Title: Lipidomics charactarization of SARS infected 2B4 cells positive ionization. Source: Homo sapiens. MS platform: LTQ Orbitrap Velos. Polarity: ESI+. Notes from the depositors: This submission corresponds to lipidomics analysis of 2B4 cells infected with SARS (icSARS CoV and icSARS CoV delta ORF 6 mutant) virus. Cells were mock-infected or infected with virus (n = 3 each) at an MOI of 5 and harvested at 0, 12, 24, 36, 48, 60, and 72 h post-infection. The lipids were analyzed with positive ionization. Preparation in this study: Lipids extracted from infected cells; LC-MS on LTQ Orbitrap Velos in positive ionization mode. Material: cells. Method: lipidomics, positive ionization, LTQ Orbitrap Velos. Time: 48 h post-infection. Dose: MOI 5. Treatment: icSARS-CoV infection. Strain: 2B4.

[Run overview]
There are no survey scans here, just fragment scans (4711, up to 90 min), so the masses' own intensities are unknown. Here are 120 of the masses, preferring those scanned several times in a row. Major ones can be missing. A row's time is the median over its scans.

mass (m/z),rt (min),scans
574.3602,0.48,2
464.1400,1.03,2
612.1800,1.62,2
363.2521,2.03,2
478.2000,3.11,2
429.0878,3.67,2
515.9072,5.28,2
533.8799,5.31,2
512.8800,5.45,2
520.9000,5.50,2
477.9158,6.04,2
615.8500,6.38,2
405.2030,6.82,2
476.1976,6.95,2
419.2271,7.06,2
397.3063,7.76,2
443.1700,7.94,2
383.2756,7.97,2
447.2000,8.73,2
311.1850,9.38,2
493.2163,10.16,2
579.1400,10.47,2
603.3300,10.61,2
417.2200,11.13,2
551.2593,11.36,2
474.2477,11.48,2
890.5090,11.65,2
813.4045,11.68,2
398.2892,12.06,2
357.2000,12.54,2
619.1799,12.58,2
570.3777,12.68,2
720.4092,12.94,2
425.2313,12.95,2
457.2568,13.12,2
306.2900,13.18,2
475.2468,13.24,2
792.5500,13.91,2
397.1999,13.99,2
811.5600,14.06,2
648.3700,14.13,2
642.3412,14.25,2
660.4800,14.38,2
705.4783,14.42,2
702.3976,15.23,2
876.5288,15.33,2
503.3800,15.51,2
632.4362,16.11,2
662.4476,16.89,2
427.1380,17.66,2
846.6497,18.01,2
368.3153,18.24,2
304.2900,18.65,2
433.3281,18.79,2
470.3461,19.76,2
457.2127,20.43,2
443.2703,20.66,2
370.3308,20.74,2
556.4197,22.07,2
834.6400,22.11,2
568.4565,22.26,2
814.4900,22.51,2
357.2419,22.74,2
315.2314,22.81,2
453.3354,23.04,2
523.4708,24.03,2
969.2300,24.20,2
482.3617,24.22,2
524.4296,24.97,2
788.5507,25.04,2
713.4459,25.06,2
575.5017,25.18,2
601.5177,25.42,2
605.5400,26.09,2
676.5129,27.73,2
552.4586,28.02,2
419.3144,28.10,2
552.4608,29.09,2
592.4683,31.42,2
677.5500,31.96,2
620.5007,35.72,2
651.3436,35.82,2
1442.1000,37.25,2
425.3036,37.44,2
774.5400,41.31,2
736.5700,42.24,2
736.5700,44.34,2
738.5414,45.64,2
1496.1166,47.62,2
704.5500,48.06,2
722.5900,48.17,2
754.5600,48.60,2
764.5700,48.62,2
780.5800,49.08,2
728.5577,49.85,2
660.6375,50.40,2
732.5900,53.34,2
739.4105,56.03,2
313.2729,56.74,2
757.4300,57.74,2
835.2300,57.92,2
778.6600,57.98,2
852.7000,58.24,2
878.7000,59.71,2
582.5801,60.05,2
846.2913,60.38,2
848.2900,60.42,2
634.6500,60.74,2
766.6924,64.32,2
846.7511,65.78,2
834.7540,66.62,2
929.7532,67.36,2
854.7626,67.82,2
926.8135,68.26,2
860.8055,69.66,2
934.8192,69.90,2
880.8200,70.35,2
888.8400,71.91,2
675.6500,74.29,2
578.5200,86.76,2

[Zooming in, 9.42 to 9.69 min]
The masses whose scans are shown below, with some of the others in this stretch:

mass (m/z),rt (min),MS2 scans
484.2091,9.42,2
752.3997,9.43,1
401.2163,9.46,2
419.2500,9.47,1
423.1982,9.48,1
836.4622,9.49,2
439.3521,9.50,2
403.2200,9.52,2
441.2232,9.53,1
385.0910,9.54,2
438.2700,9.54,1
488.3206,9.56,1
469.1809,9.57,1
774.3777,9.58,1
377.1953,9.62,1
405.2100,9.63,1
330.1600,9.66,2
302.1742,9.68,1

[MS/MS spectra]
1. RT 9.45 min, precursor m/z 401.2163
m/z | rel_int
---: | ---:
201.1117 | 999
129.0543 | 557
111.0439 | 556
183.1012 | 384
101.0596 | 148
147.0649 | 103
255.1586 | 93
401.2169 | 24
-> Composition C20H33O8+; not identified further.
Peaks: 401.2169: precursor; 255.1586: C14H23O4+; 201.1117: C10H17O4+; 183.1012: C10H15O3+; 147.0649: C6H11O4+; 129.0543: C6H9O3+; 111.0439: C6H7O2+; 101.0596: C5H9O2+

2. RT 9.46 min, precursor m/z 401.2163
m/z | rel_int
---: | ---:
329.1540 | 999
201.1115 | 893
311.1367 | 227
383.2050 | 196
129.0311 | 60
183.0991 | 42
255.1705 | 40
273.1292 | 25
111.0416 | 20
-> Composition C20H33O8+; not identified further. A better scan would help confirm this. Some main peaks are unassigned, so the spectrum may be mixed.

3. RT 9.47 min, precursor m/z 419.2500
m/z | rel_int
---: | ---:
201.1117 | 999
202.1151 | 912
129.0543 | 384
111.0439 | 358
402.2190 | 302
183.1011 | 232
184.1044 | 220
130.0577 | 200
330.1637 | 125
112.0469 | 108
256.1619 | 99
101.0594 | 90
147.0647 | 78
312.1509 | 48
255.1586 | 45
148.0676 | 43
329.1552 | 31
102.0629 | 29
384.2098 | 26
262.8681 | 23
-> Fragments with one fitting formula: 129.0543 C6H9O3+, 111.0439 C6H7O2+.

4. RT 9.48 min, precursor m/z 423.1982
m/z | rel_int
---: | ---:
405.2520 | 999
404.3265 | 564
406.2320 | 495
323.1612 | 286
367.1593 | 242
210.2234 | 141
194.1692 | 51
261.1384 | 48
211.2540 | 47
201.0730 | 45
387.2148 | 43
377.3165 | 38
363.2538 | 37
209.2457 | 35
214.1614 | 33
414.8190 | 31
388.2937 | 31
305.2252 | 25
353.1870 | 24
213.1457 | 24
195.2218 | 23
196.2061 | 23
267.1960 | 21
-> Composition C20H32NaO8+; not identified further. Another ion of the same compound would help confirm this.

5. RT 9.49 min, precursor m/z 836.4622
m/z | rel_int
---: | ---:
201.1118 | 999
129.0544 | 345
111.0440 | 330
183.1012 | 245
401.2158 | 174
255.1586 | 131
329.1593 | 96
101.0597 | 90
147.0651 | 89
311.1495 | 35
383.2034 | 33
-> Ion C40H70NO17+, likely [M+NH4]+ of C40H66O17; structure open.
Peaks: 401.2158: C20H33O8+; 329.1593: C16H25O7+; 255.1586: C14H23O4+; 201.1118: C10H17O4+; 183.1012: C10H15O3+; 147.0651: C6H11O4+; 129.0544: C6H9O3+; 111.0440: C6H7O2+; 101.0597: C5H9O2+
Candidates for C40H66O17 [M+NH4]+, with the chance of each: 20% O=C(O)CCCCC(=O)OCCCCOC(=O)CCCCC(=O)OCCCCOC(=O)CCCCC(=O)OCCCCOC(=O)CCCCC(=O)OCCCCO (in silico); 80% other

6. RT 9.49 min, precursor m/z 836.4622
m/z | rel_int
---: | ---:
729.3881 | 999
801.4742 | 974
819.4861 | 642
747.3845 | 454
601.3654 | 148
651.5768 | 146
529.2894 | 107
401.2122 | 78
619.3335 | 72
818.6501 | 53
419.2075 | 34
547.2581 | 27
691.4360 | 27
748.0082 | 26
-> Tentative composition C40H70NO17+. A better scan would help confirm this. Some main peaks are unassigned, so the spectrum may be mixed.

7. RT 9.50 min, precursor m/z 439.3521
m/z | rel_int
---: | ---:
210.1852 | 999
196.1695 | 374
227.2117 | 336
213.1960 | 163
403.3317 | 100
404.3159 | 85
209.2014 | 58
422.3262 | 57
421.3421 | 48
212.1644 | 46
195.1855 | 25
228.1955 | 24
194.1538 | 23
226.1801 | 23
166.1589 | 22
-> Composition C25H47N2O4+; not identified further.
Peaks: 422.3262: C25H44NO4+ loss of NH3; 421.3421: C25H45N2O3+ loss of H2O; 404.3159: C25H42NO3+ loss of H2O + NH3; 403.3317: C25H43N2O2+ loss of 2 H2O; 227.2117: C13H27N2O+; 213.1960: C12H25N2O+; 212.1644: C12H22NO2+; 210.1852: C13H24NO+; 209.2014: C13H25N2+; 196.1695: C12H22NO+

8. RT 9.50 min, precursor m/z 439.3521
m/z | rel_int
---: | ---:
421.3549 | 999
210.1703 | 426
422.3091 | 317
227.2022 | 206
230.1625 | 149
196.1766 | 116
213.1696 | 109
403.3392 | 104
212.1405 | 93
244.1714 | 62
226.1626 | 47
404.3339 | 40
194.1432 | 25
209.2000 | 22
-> Composition C25H47N2O4+; not identified further. A better scan would help confirm this. Some main peaks are unassigned, so the spectrum may be mixed.

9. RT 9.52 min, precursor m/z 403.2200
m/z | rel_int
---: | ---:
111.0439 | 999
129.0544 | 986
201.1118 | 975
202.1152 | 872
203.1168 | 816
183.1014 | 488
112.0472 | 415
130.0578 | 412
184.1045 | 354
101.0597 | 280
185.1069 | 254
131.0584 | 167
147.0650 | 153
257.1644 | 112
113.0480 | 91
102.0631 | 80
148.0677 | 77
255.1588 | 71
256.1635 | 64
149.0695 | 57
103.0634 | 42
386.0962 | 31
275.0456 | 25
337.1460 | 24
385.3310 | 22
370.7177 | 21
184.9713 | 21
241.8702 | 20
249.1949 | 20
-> Probably not a sample metabolite as such: magnesium adduct ion, MgC16H35N4O4S+.

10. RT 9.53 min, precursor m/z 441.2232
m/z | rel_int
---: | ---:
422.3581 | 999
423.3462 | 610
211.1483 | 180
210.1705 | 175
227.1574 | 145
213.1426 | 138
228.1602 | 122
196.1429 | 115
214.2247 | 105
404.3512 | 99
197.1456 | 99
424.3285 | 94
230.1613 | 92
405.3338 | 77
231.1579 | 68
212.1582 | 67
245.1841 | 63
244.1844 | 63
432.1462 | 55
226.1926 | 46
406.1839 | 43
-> Tentative composition C24H34NaO6+. A better scan would help confirm this. Some main peaks are unassigned, so the spectrum may be mixed.

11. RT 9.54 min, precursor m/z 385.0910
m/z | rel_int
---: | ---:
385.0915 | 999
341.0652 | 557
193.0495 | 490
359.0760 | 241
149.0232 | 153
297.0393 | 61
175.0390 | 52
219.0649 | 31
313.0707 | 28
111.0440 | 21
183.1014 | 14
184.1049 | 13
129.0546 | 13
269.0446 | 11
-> Tentative composition C20H17O8+.
Peaks: 385.0915: precursor; 359.0760: C18H15O8+ loss of C2H2; 341.0652: C18H13O7+ loss of C2H4O; 313.0707: C17H13O6+ loss of C3H4O2; 297.0393: C16H9O6+ loss of C4H8O2; 219.0649: C12H11O4+; 193.0495: C10H9O4+; 175.0390: C10H7O3+; 149.0232: C8H5O3+

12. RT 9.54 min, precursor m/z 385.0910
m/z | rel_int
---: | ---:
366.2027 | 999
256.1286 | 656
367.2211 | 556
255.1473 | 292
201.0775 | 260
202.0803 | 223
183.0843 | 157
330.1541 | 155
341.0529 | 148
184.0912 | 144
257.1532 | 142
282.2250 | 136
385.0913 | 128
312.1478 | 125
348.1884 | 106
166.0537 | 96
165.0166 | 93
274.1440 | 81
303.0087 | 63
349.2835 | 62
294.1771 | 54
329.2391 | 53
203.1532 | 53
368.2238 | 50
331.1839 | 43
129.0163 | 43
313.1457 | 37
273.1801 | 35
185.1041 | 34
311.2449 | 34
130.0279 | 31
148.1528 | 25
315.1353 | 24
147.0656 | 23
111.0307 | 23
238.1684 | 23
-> Tentative composition C20H17O8+. A better scan would help confirm this. Some main peaks are unassigned, so the spectrum may be mixed.

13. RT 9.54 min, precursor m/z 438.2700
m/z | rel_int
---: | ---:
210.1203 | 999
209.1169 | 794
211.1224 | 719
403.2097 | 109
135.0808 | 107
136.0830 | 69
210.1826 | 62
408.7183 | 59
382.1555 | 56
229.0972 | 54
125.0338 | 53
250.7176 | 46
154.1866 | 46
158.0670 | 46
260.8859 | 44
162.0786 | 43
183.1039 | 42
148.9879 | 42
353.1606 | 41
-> Ranked ion formulas (unconfirmed): C21H36N5O5+ 0.10. Fragments with one fitting formula: 135.0808 C9H11O+, 125.0338 C5H5N2O2+.

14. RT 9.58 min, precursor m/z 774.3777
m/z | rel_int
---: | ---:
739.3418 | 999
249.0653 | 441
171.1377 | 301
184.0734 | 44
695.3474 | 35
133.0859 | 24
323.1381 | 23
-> Precursor loses H2O + NH3 to 739.3418. Fragments with one fitting formula: 171.1377 C10H19O2+.

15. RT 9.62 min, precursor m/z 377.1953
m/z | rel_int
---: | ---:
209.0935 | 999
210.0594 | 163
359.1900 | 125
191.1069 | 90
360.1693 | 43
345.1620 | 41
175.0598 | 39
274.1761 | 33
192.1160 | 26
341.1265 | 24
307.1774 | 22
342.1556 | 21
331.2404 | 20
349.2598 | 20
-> Tentative composition C21H29O6+. A better scan would help confirm this. Some main peaks are unassigned, so the spectrum may be mixed.

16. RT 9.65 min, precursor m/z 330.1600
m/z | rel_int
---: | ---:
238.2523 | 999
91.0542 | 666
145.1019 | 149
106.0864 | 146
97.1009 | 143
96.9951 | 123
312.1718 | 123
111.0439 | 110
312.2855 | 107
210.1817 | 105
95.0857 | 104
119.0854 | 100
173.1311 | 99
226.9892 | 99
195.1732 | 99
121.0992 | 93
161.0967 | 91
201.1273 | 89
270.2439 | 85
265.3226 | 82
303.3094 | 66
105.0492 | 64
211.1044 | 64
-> Fragments with one fitting formula: 119.0854 C9H11+, 111.0439 C6H7O2+, 106.0864 C4H12NO2+, 97.1009 C7H13+, 95.0857 C7H11+, 91.0542 C7H7+.

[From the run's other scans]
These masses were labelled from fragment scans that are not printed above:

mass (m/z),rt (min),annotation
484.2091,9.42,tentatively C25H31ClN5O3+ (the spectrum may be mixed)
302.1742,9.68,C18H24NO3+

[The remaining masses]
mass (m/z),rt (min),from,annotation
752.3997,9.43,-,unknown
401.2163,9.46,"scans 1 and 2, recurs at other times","C20H33O8+ (perhaps background, or a peak's tail)"
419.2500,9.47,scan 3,unknown
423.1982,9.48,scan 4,probably C20H32NaO8+
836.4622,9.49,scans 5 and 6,probably C40H66O17 [M+NH4]+
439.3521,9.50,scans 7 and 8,C25H47N2O4+
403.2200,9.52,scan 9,probably a magnesium adduct ion
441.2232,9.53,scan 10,tentatively C24H34NaO6+ (the spectrum may be mixed)
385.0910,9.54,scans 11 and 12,tentatively C20H17O8+
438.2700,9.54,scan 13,unknown
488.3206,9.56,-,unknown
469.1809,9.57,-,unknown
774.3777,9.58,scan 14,unknown
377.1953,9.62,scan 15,tentatively C21H29O6+ (the spectrum may be mixed)
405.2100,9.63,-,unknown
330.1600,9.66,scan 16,unknown